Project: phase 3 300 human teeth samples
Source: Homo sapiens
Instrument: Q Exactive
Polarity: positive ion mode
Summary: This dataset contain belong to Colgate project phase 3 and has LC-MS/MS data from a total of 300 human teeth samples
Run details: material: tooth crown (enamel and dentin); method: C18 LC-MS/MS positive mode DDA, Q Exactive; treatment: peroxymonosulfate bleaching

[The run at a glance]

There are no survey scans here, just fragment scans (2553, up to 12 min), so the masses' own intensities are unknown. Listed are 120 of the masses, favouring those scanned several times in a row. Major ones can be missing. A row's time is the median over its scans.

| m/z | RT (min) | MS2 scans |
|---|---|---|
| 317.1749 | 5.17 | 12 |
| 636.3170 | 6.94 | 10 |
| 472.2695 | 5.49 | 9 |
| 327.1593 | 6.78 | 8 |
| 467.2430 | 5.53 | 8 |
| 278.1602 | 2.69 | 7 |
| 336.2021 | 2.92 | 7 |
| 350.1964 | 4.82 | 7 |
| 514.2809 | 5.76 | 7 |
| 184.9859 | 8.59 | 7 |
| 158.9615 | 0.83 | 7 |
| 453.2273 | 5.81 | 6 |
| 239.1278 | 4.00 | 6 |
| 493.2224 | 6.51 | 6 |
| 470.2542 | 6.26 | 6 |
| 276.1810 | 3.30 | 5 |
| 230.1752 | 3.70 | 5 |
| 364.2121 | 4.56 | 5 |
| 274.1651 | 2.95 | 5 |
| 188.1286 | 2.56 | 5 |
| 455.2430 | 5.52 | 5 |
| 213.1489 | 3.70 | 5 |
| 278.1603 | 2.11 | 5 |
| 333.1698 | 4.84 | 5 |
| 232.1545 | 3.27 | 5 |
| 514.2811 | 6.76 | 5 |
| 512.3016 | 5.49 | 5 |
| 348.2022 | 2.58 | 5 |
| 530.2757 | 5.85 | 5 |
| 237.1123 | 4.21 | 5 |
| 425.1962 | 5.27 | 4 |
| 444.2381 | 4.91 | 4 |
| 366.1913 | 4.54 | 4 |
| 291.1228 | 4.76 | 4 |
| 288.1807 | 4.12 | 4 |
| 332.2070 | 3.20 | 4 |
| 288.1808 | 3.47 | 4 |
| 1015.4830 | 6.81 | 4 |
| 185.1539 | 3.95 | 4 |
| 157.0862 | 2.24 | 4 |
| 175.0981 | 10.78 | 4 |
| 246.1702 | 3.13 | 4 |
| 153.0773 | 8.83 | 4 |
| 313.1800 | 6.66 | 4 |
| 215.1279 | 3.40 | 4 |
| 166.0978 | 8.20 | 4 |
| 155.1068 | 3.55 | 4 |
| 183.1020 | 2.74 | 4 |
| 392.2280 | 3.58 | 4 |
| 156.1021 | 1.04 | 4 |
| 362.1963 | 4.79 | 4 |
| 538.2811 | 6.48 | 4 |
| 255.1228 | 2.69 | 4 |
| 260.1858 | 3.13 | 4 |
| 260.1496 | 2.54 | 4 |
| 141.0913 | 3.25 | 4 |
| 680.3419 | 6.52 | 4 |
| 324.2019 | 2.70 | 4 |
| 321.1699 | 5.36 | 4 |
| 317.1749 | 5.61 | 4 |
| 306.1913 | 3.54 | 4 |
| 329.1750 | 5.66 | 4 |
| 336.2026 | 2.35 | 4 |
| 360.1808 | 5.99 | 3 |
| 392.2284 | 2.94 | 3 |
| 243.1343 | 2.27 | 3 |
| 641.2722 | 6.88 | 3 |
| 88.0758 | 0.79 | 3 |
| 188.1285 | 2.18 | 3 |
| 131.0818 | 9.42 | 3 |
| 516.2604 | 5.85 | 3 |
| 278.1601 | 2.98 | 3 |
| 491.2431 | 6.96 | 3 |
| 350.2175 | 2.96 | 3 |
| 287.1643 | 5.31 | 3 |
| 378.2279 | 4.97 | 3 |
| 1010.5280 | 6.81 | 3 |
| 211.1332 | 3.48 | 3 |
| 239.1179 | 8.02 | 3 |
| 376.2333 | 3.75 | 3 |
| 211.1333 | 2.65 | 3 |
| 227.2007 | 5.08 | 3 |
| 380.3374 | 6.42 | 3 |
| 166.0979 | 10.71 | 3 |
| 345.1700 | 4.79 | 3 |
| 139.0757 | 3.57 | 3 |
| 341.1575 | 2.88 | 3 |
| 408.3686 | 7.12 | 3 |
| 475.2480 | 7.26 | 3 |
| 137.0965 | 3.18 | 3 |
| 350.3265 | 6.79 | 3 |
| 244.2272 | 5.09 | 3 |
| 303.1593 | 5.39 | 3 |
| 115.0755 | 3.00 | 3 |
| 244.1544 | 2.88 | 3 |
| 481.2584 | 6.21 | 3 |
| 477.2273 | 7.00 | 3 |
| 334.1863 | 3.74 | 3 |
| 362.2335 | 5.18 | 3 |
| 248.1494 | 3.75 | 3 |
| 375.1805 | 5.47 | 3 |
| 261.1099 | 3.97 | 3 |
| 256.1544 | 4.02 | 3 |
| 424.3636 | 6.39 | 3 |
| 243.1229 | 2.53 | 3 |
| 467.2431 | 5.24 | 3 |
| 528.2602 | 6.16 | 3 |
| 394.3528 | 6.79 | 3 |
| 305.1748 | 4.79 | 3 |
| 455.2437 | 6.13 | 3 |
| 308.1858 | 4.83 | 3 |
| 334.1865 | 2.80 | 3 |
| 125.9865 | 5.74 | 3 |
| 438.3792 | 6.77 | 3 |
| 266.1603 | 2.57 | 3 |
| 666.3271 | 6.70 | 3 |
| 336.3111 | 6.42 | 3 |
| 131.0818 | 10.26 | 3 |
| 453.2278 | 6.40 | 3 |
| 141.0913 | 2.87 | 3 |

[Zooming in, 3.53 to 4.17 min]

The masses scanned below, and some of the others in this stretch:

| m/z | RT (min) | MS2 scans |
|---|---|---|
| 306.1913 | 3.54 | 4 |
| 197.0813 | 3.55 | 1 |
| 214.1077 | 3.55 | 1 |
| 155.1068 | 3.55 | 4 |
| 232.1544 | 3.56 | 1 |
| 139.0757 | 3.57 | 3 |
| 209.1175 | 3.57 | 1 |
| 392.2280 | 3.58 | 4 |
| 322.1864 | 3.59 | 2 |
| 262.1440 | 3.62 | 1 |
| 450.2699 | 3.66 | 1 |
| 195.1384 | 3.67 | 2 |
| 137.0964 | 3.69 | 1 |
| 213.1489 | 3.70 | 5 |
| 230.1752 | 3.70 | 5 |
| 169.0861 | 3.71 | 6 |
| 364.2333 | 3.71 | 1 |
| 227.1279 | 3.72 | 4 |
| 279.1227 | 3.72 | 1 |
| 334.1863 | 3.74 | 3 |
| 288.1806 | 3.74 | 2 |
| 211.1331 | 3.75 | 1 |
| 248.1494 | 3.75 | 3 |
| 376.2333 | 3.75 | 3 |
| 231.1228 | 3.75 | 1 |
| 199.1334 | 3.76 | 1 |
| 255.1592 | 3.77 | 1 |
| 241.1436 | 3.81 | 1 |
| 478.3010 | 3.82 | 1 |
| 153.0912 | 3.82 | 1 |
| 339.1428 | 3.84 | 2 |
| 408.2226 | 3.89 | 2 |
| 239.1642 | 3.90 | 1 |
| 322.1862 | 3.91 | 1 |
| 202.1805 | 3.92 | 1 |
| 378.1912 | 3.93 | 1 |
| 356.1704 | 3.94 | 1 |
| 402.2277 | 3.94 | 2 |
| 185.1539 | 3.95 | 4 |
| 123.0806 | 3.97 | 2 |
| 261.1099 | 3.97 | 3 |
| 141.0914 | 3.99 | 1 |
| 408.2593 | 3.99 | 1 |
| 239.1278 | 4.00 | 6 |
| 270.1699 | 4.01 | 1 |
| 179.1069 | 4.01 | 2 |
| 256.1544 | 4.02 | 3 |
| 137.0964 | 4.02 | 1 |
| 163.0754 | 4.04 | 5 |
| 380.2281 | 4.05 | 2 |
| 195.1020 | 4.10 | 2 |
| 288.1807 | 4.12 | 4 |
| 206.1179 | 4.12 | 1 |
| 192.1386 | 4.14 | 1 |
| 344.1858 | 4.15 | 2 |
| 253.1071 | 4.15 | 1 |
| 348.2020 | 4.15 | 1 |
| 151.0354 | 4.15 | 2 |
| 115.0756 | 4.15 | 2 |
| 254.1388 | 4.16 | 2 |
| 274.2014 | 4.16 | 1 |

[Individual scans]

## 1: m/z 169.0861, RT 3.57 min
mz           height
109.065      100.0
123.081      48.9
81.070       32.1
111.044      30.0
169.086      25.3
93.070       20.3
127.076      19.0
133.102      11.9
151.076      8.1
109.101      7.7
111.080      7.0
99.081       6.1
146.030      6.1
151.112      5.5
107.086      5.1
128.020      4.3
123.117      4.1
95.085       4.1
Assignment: The ion is C9H13O3+. (p = 1.00).
Peak formulas, by exact mass:
- m/z 169.086 C9H13O3+ precursor
- m/z 151.076 C9H11O2+
- m/z 127.076 C7H11O2+
- m/z 111.080 C7H11O+
- m/z 111.044 C6H7O2+
- m/z 109.065 C7H9O+
- m/z 107.086 C8H11+
- m/z 99.081 C6H11O+
- m/z 95.085 C7H11+
- m/z 93.070 C7H9+
- m/z 81.070 C6H9+

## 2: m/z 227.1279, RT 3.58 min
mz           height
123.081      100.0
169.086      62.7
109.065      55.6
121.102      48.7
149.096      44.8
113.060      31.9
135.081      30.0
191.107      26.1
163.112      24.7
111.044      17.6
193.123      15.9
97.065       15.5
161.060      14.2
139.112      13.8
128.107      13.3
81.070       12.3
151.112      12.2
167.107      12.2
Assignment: The ion is C12H19O4+. (p = 1.00).
Peak formulas, by exact mass:
- m/z 191.107 C12H15O2+
- m/z 169.086 C9H13O3+
- m/z 167.107 C10H15O2+
- m/z 163.112 C11H15O+
- m/z 161.060 C10H9O2+
- m/z 151.112 C10H15O+
- m/z 149.096 C10H13O+
- m/z 139.112 C9H15O+
- m/z 135.081 C9H11O+
- m/z 121.102 C9H13+
- m/z 113.060 C6H9O2+
- m/z 111.044 C6H7O2+
- m/z 109.065 C7H9O+
- m/z 97.065 C6H9O+
- m/z 81.070 C6H9+

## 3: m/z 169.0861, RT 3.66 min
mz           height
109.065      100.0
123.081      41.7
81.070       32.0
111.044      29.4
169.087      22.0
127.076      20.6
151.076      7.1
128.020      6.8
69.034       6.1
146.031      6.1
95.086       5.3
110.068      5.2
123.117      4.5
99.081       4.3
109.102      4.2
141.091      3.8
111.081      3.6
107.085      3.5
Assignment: The ion is C9H13O3+. (p = 1.00).
Peak formulas, by exact mass:
- m/z 169.087 C9H13O3+ precursor
- m/z 151.076 C9H11O2+
- m/z 127.076 C7H11O2+
- m/z 111.044 C6H7O2+
- m/z 109.065 C7H9O+
- m/z 99.081 C6H11O+
- m/z 95.086 C7H11+
- m/z 81.070 C6H9+
- m/z 69.034 C4H5O+

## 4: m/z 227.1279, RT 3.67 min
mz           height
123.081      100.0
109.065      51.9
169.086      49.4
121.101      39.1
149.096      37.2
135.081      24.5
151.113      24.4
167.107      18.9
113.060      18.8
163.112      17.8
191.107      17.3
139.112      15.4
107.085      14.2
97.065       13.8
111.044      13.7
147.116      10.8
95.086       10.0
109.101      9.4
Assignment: The ion is C12H19O4+. (p = 1.00).
Peak formulas, by exact mass:
- m/z 191.107 C12H15O2+
- m/z 169.086 C9H13O3+
- m/z 167.107 C10H15O2+
- m/z 163.112 C11H15O+
- m/z 151.113 C10H15O+
- m/z 149.096 C10H13O+
- m/z 147.116 C11H15+
- m/z 139.112 C9H15O+
- m/z 135.081 C9H11O+
- m/z 121.101 C9H13+
- m/z 113.060 C6H9O2+
- m/z 111.044 C6H7O2+
- m/z 109.101 C8H13+
- m/z 109.065 C7H9O+
- m/z 107.085 C8H11+
- m/z 97.065 C6H9O+
- m/z 95.086 C7H11+

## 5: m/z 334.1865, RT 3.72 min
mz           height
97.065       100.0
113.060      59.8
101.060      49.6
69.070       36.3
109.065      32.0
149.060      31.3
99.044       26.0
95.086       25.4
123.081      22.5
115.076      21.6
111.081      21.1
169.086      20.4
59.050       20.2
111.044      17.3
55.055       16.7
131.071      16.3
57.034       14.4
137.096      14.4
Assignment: Likely formula C15H24O7 ([M+NH4]+, ion C15H28NO7+). (p = 0.91).
Peak formulas, by exact mass:
- m/z 169.086 C9H13O3+
- m/z 149.060 C9H9O2+
- m/z 137.096 C9H13O+
- m/z 131.071 C6H11O3+
- m/z 115.076 C6H11O2+
- m/z 113.060 C6H9O2+
- m/z 111.081 C7H11O+
- m/z 111.044 C6H7O2+
- m/z 109.065 C7H9O+
- m/z 101.060 C5H9O2+
- m/z 99.044 C5H7O2+
- m/z 97.065 C6H9O+
- m/z 95.086 C7H11+
- m/z 69.070 C5H9+
- m/z 59.050 C3H7O+
- m/z 57.034 C3H5O+
- m/z 55.055 C4H7+
Ranked candidates for C15H24O7 [M+NH4]+:
- CC1(C)OCC(C2OC(C)(C)OC2C2OC(C)(C)OC2=O)O1, p=0.11
- not listed, p=0.89

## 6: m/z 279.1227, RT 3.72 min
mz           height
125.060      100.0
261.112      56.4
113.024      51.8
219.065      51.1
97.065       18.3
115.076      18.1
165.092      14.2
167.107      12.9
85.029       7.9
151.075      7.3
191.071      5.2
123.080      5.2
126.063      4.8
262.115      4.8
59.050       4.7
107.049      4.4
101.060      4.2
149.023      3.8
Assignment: Likely formula C15H18O5 ([M+H]+, ion C15H19O5+). (p = 0.86).
Peak formulas, by exact mass:
- m/z 261.112 C15H17O4+
- m/z 219.065 C12H11O4+
- m/z 191.071 C11H11O3+
- m/z 167.107 C10H15O2+
- m/z 165.092 C10H13O2+
- m/z 151.075 C9H11O2+
- m/z 125.060 C7H9O2+
- m/z 115.076 C6H11O2+
- m/z 113.024 C5H5O3+
- m/z 107.049 C7H7O+
- m/z 101.060 C5H9O2+
- m/z 97.065 C6H9O+
- m/z 85.029 C4H5O2+
- m/z 59.050 C3H7O+

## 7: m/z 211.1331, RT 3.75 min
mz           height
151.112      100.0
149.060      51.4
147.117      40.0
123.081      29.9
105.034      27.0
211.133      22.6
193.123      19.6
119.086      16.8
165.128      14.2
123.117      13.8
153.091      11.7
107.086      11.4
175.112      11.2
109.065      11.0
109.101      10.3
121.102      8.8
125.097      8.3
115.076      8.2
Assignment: The ion is C12H19O3+. (p = 1.00).
Peak formulas, by exact mass:
- m/z 211.133 C12H19O3+ precursor
- m/z 193.123 C12H17O2+
- m/z 175.112 C12H15O+
- m/z 165.128 C11H17O+
- m/z 153.091 C9H13O2+
- m/z 151.112 C10H15O+
- m/z 149.060 C9H9O2+
- m/z 147.117 C11H15+
- m/z 125.097 C8H13O+
- m/z 123.117 C9H15+
- m/z 121.102 C9H13+
- m/z 119.086 C9H11+
- m/z 115.076 C6H11O2+
- m/z 109.101 C8H13+
- m/z 109.065 C7H9O+
- m/z 107.086 C8H11+
- m/z 105.034 C7H5O+

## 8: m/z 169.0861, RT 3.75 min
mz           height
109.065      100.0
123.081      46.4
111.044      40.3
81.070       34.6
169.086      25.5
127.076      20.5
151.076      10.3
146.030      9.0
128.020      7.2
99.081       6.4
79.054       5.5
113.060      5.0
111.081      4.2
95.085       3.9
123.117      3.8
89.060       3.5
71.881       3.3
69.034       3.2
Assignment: The ion is C9H13O3+. (p = 1.00).
Peak formulas, by exact mass:
- m/z 169.086 C9H13O3+ precursor
- m/z 151.076 C9H11O2+
- m/z 127.076 C7H11O2+
- m/z 113.060 C6H9O2+
- m/z 111.081 C7H11O+
- m/z 111.044 C6H7O2+
- m/z 109.065 C7H9O+
- m/z 99.081 C6H11O+
- m/z 81.070 C6H9+
- m/z 79.054 C6H7+

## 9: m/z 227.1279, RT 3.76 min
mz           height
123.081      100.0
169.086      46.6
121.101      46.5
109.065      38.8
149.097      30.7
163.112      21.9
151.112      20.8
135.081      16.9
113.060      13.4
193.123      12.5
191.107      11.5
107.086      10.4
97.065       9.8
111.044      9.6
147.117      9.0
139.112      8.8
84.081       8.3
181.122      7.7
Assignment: The ion is C12H19O4+. (p = 1.00).
Peak formulas, by exact mass:
- m/z 191.107 C12H15O2+
- m/z 181.122 C11H17O2+
- m/z 169.086 C9H13O3+
- m/z 163.112 C11H15O+
- m/z 151.112 C10H15O+
- m/z 149.097 C10H13O+
- m/z 147.117 C11H15+
- m/z 139.112 C9H15O+
- m/z 135.081 C9H11O+
- m/z 121.101 C9H13+
- m/z 113.060 C6H9O2+
- m/z 111.044 C6H7O2+
- m/z 109.065 C7H9O+
- m/z 107.086 C8H11+
- m/z 97.065 C6H9O+

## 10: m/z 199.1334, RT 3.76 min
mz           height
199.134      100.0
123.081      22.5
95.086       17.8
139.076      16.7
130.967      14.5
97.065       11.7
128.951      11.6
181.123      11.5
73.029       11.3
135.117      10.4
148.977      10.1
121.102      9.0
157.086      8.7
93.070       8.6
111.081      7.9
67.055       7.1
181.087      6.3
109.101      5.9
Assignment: The ion is C11H19O3+. (p = 1.00).
Peak formulas, by exact mass:
- m/z 199.134 C11H19O3+ precursor
- m/z 181.123 C11H17O2+
- m/z 157.086 C8H13O3+
- m/z 139.076 C8H11O2+
- m/z 135.117 C10H15+
- m/z 121.102 C9H13+
- m/z 111.081 C7H11O+
- m/z 109.101 C8H13+
- m/z 97.065 C6H9O+
- m/z 95.086 C7H11+
- m/z 93.070 C7H9+
- m/z 73.029 C3H5O2+
- m/z 67.055 C5H7+

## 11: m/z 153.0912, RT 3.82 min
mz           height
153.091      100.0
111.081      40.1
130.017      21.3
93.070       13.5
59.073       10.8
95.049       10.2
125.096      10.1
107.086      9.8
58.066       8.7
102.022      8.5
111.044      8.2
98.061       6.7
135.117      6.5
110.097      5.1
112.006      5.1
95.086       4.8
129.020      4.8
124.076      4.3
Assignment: The ion is C9H13O2+. (p = 0.99).
Peak formulas, by exact mass:
- m/z 153.091 C9H13O2+ precursor
- m/z 125.096 C8H13O+
- m/z 111.081 C7H11O+
- m/z 111.044 C6H7O2+
- m/z 107.086 C8H11+
- m/z 95.086 C7H11+
- m/z 95.049 C6H7O+
- m/z 93.070 C7H9+

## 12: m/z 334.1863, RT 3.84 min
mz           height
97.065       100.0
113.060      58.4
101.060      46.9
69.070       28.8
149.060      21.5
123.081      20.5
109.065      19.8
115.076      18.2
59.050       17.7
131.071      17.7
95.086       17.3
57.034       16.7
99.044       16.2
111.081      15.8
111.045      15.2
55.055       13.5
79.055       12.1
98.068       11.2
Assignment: Likely formula C15H24O7 ([M+NH4]+, ion C15H28NO7+). (p = 0.91).
Peak formulas, by exact mass:
- m/z 149.060 C9H9O2+
- m/z 131.071 C6H11O3+
- m/z 115.076 C6H11O2+
- m/z 113.060 C6H9O2+
- m/z 111.081 C7H11O+
- m/z 111.045 C6H7O2+
- m/z 109.065 C7H9O+
- m/z 101.060 C5H9O2+
- m/z 99.044 C5H7O2+
- m/z 97.065 C6H9O+
- m/z 95.086 C7H11+
- m/z 79.055 C6H7+
- m/z 69.070 C5H9+
- m/z 59.050 C3H7O+
- m/z 57.034 C3H5O+
- m/z 55.055 C4H7+
Ranked candidates for C15H24O7 [M+NH4]+:
- CC1(C)OCC(C2OC(C)(C)OC2C2OC(C)(C)OC2=O)O1, p=0.11
- not listed, p=0.89

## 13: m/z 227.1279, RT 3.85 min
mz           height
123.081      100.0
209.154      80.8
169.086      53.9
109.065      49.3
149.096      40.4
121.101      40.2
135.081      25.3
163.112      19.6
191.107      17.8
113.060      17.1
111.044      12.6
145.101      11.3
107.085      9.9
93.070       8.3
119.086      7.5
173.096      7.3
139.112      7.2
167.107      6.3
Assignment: Likely formula C12H18O4 ([M+H]+, ion C12H19O4+). (p = 0.99).
Peak formulas, by exact mass:
- m/z 191.107 C12H15O2+
- m/z 173.096 C12H13O+
- m/z 169.086 C9H13O3+
- m/z 167.107 C10H15O2+
- m/z 163.112 C11H15O+
- m/z 149.096 C10H13O+
- m/z 145.101 C11H13+
- m/z 139.112 C9H15O+
- m/z 135.081 C9H11O+
- m/z 121.101 C9H13+
- m/z 119.086 C9H11+
- m/z 113.060 C6H9O2+
- m/z 111.044 C6H7O2+
- m/z 109.065 C7H9O+
- m/z 107.085 C8H11+
- m/z 93.070 C7H9+

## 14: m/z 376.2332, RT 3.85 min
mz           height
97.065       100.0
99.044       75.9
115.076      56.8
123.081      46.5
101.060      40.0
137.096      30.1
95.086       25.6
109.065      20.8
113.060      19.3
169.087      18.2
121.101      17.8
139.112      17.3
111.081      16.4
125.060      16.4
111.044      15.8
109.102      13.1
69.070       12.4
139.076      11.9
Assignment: Likely formula C18H30O7 ([M+NH4]+, ion C18H34NO7+). (p = 0.94).
Peak formulas, by exact mass:
- m/z 169.087 C9H13O3+
- m/z 139.112 C9H15O+
- m/z 139.076 C8H11O2+
- m/z 137.096 C9H13O+
- m/z 125.060 C7H9O2+
- m/z 121.101 C9H13+
- m/z 115.076 C6H11O2+
- m/z 113.060 C6H9O2+
- m/z 111.081 C7H11O+
- m/z 111.044 C6H7O2+
- m/z 109.102 C8H13+
- m/z 109.065 C7H9O+
- m/z 101.060 C5H9O2+
- m/z 99.044 C5H7O2+
- m/z 97.065 C6H9O+
- m/z 95.086 C7H11+
- m/z 69.070 C5H9+

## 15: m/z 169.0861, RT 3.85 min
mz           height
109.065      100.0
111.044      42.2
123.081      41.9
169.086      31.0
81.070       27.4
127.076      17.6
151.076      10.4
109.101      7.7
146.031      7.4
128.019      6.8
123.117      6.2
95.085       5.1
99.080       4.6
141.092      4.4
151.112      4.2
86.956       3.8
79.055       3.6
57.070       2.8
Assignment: The ion is C9H13O3+. (p = 1.00).
Peak formulas, by exact mass:
- m/z 169.086 C9H13O3+ precursor
- m/z 151.076 C9H11O2+
- m/z 141.092 C8H13O2+
- m/z 127.076 C7H11O2+
- m/z 111.044 C6H7O2+
- m/z 109.065 C7H9O+
- m/z 99.080 C6H11O+
- m/z 95.085 C7H11+
- m/z 81.070 C6H9+

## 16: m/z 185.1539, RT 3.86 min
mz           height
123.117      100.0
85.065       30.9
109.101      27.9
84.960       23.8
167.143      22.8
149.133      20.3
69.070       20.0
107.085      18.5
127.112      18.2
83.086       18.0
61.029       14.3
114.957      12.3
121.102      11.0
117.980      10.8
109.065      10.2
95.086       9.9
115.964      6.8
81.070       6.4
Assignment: Likely formula C11H20O2 ([M+H]+, ion C11H21O2+). (p = 0.95).
Peak formulas, by exact mass:
- m/z 167.143 C11H19O+
- m/z 149.133 C11H17+
- m/z 127.112 C8H15O+
- m/z 123.117 C9H15+
- m/z 121.102 C9H13+
- m/z 109.101 C8H13+
- m/z 107.085 C8H11+
- m/z 95.086 C7H11+
- m/z 85.065 C5H9O+
- m/z 83.086 C6H11+
- m/z 81.070 C6H9+
- m/z 69.070 C5H9+
- m/z 61.029 C2H5O2+
Ranked candidates for C11H20O2 [M+H]+:
- undecane-2,9-dione, CCC(=O)CCCCCCC(C)=O, p=0.10
- CCC(=O)C1(C)CC(O)CC1(C)C, p=0.04
- not listed, p=0.86

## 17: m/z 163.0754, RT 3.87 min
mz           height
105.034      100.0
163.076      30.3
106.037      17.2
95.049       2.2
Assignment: The ion is C10H11O2+. May be an in-source fragment. (p = 1.00).
Peak formulas, by exact mass:
- m/z 163.076 C10H11O2+ precursor
- m/z 105.034 C7H5O+

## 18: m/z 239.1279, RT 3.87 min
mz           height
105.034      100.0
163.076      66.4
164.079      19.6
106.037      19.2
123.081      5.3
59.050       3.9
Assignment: Likely formula C13H18O4 ([M+H]+, ion C13H19O4+). (p = 0.96).
Peak formulas, by exact mass:
- m/z 163.076 C10H11O2+
- m/z 105.034 C7H5O+
Ranked candidates for C13H18O4 [M+H]+:
- 2-[2-(2-methoxyethoxy)ethoxy]-1-phenylethanone, COCCOCCOCC(=O)c1ccccc1, p=0.14
- 1-(2-hydroxypropoxy)propan-2-yl benzoate, CC(O)COCC(C)OC(=O)c1ccccc1, p=0.09
- not listed, p=0.77

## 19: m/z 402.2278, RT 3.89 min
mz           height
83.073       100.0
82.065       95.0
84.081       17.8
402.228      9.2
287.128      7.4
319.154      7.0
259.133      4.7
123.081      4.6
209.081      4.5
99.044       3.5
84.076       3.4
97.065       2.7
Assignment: Best ion formula, uncertain: C23H32NO5+. (p = 0.63).
Peak formulas, by exact mass:
- m/z 402.228 C23H32NO5+ precursor
- m/z 319.154 C18H23O5+
- m/z 287.128 C17H19O4+
- m/z 259.133 C16H19O3+
- m/z 209.081 C11H13O4+
- m/z 84.081 C5H10N+
- m/z 82.065 C5H8N+

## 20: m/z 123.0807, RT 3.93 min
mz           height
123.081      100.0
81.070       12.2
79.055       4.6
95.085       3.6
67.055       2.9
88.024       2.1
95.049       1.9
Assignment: Likely formula C8H10O ([M+H]+, ion C8H11O+). (p = 0.98).
Peak formulas, by exact mass:
- m/z 95.085 C7H11+
- m/z 95.049 C6H7O+
- m/z 81.070 C6H9+
- m/z 79.055 C6H7+
- m/z 67.055 C5H7+
Ranked candidates for C8H10O [M+H]+:
- 4-Ethylphenol, CCc1ccc(O)cc1, p=0.04
- 1-Phenylethanol, CC(O)c1ccccc1, p=0.04
- 2-Ethylphenol, CCc1ccccc1O, p=0.04
- 2-Methylbenzyl alcohol, Cc1ccccc1CO, p=0.03
- not listed, p=0.85

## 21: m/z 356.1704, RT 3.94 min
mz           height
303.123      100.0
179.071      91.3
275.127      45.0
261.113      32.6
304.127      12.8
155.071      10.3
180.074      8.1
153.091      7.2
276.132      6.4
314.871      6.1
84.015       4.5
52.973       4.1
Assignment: Likely formula C17H22O7 ([M+NH4]+, ion C17H26NO7+). (p = 0.95).
Peak formulas, by exact mass:
- m/z 303.123 C17H19O5+
- m/z 275.127 C16H19O4+
- m/z 261.113 C15H17O4+
- m/z 179.071 C10H11O3+
- m/z 155.071 C8H11O3+
- m/z 153.091 C9H13O2+

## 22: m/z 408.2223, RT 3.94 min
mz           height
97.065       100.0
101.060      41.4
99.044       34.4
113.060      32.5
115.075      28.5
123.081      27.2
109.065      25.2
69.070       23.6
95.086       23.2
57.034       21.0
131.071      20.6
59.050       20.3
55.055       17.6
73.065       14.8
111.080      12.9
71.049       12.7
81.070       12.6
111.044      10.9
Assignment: Likely formula C18H30O9 ([M+NH4]+, ion C18H34NO9+). (p = 0.98).
Peak formulas, by exact mass:
- m/z 131.071 C6H11O3+
- m/z 115.075 C6H11O2+
- m/z 113.060 C6H9O2+
- m/z 111.080 C7H11O+
- m/z 111.044 C6H7O2+
- m/z 109.065 C7H9O+
- m/z 101.060 C5H9O2+
- m/z 99.044 C5H7O2+
- m/z 97.065 C6H9O+
- m/z 95.086 C7H11+
- m/z 81.070 C6H9+
- m/z 73.065 C4H9O+
- m/z 71.049 C4H7O+
- m/z 69.070 C5H9+
- m/z 59.050 C3H7O+
- m/z 57.034 C3H5O+
- m/z 55.055 C4H7+

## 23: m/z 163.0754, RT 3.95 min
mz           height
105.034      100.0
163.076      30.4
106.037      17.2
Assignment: The ion is C10H11O2+. May be an in-source fragment. (p = 1.00).
Peak formulas, by exact mass:
- m/z 163.076 C10H11O2+ precursor
- m/z 105.034 C7H5O+

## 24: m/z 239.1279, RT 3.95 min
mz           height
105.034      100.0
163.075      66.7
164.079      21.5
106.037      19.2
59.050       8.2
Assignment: Likely formula C13H18O4 ([M+H]+, ion C13H19O4+). (p = 0.98).
Peak formulas, by exact mass:
- m/z 163.075 C10H11O2+
- m/z 105.034 C7H5O+
- m/z 59.050 C3H7O+

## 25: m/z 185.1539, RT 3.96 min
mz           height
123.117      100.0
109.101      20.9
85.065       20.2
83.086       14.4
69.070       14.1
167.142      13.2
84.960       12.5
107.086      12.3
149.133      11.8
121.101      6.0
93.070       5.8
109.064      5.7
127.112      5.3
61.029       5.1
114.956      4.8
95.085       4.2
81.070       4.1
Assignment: Likely formula C11H20O2 ([M+H]+, ion C11H21O2+). (p = 0.96).
Peak formulas, by exact mass:
- m/z 149.133 C11H17+
- m/z 127.112 C8H15O+
- m/z 123.117 C9H15+
- m/z 121.101 C9H13+
- m/z 109.101 C8H13+
- m/z 107.086 C8H11+
- m/z 95.085 C7H11+
- m/z 93.070 C7H9+
- m/z 85.065 C5H9O+
- m/z 83.086 C6H11+
- m/z 81.070 C6H9+
- m/z 69.070 C5H9+
- m/z 61.029 C2H5O2+
Ranked candidates for C11H20O2 [M+H]+:
- undecane-2,9-dione, CCC(=O)CCCCCCC(C)=O, p=0.10
- CCC(=O)C1(C)CC(O)CC1(C)C, p=0.04
- not listed, p=0.86

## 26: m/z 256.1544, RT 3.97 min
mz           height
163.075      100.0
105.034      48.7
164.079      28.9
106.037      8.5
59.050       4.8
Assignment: Comes out with scan 18, and together they fit one molecule, C13H18O4, as [M+H]+ there and [M+NH4]+ here. The ion is then C13H22NO4+.
Peak formulas, by exact mass:
- m/z 163.075 C10H11O2+
- m/z 105.034 C7H5O+
- m/z 59.050 C3H7O+
Ranked candidates for C13H18O4 [M+NH4]+:
- 1-(2-hydroxypropoxy)propan-2-yl benzoate, CC(O)COCC(C)OC(=O)c1ccccc1, p=0.13
- 1-(1-hydroxypropan-2-yloxy)propan-2-yl benzoate, CC(CO)OCC(C)OC(=O)c1ccccc1, p=0.10
- 2-(2-hydroxypropoxy)propyl benzoate, CC(O)COC(C)COC(=O)c1ccccc1, p=0.04
- 2-(1-hydroxypropan-2-yloxy)propyl benzoate, CC(CO)OC(C)COC(=O)c1ccccc1, p=0.03
- not listed, p=0.70

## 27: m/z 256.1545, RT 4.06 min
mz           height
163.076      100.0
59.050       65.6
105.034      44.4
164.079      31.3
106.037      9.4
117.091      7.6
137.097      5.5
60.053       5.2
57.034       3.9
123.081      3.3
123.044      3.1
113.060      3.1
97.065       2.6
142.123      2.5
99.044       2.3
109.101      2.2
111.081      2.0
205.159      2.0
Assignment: Comes out with scan 18, and together they fit one molecule, C13H18O4, as [M+H]+ there and [M+NH4]+ here. So this ion is probably C13H22NO4+.
Peak formulas, by exact mass:
- m/z 163.076 C10H11O2+
- m/z 137.097 C9H13O+
- m/z 117.091 C6H13O2+
- m/z 105.034 C7H5O+
- m/z 59.050 C3H7O+
Ranked candidates for C13H18O4 [M+NH4]+:
- 1-(2-hydroxypropoxy)propan-2-yl benzoate, CC(O)COCC(C)OC(=O)c1ccccc1, p=0.13
- 1-(1-hydroxypropan-2-yloxy)propan-2-yl benzoate, CC(CO)OCC(C)OC(=O)c1ccccc1, p=0.10
- 2-(2-hydroxypropoxy)propyl benzoate, CC(O)COC(C)COC(=O)c1ccccc1, p=0.04
- 2-(1-hydroxypropan-2-yloxy)propyl benzoate, CC(CO)OC(C)COC(=O)c1ccccc1, p=0.03
- not listed, p=0.70

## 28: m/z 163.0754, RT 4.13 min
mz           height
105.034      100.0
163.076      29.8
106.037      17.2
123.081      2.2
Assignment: The ion is C10H11O2+. (p = 1.00).
Peak formulas, by exact mass:
- m/z 163.076 C10H11O2+ precursor
- m/z 105.034 C7H5O+
Ranked candidates for C10H10O2 [M+H]+:
- Benzoylacetone, CC(=O)CC(=O)c1ccccc1, p=0.29
- Allyl benzoate, C=CCOC(=O)c1ccccc1, p=0.10
- not listed, p=0.61

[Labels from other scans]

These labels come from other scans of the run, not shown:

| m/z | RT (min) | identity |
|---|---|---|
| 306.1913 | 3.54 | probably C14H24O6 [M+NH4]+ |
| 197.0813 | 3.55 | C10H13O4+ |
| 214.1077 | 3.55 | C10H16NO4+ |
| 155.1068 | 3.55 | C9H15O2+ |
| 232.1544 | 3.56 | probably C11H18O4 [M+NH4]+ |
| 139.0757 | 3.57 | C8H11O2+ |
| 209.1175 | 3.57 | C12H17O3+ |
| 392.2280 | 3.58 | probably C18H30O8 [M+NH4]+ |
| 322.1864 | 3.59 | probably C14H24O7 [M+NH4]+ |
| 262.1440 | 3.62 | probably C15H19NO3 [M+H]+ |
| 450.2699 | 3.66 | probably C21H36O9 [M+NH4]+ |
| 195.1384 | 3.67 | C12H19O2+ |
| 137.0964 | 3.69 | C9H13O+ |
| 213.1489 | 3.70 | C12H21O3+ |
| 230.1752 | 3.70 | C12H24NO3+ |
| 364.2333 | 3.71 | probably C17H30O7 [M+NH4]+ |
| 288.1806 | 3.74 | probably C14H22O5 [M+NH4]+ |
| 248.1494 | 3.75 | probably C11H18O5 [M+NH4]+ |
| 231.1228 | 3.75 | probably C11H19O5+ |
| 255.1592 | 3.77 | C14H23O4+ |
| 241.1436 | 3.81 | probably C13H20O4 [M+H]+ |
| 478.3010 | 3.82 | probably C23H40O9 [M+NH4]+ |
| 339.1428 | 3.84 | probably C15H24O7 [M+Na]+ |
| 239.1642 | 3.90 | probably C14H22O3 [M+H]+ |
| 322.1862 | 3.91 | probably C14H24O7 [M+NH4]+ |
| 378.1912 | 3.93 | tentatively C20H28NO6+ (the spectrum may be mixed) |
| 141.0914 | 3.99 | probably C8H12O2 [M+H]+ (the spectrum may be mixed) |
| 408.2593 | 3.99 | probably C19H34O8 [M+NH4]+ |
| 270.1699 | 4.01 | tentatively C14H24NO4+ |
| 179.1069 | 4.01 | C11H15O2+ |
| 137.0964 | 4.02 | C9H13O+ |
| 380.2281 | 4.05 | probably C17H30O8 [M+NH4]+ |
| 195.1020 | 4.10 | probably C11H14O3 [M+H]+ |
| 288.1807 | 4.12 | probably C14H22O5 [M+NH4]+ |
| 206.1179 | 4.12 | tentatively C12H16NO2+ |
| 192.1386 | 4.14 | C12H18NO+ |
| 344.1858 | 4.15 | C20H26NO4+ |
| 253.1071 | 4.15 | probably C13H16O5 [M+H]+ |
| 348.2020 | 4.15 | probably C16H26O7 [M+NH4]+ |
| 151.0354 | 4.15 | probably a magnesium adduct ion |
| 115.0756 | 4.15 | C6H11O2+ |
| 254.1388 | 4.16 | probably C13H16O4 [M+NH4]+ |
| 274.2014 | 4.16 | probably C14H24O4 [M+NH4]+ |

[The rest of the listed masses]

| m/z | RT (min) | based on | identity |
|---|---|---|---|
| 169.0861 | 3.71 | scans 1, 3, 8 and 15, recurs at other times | C9H13O3+ (perhaps background, or a peak's tail) |
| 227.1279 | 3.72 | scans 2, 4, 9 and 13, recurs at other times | probably C12H18O4 [M+H]+ (perhaps background, or a peak's tail) |
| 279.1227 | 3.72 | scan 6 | probably C15H18O5 [M+H]+ |
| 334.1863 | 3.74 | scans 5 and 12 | probably C15H24O7 [M+NH4]+ |
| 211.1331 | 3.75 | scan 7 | C12H19O3+ |
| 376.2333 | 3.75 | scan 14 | probably C18H30O7 [M+NH4]+ |
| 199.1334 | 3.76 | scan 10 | C11H19O3+ |
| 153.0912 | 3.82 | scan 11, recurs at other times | C9H13O2+ (perhaps background, or a peak's tail) |
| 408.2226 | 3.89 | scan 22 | probably C18H30O9 [M+NH4]+ |
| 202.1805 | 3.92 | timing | probably [M+NH4]+ of the molecule that gives 185.1539 (C11H20O2) |
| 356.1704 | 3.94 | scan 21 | probably C17H22O7 [M+NH4]+ |
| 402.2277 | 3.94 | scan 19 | tentatively C23H32NO5+ |
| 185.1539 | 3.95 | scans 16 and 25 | probably C11H20O2 [M+H]+ |
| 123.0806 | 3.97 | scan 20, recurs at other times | probably C8H10O [M+H]+ (perhaps background, or a peak's tail) |
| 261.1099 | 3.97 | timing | probably [M+Na]+ of the molecule that gives 239.1278 (C13H18O4) |
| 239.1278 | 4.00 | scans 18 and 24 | probably C13H18O4 [M+H]+ |
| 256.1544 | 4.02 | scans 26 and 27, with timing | probably [M+NH4]+ of the molecule that gives 239.1278 (C13H18O4) |
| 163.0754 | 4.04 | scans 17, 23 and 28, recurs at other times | C10H11O2+ (perhaps background, or a peak's tail) |

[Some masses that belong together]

- At 3.95 min, 2 masses probably come from one molecule, C11H20O2: 185.1539 [M+H]+ and 202.1805 [M+NH4]+.
- At 4.00 min, 3 masses probably come from one molecule, C13H18O4: 239.1278 [M+H]+, 261.1099 [M+Na]+ and 256.1544 [M+NH4]+.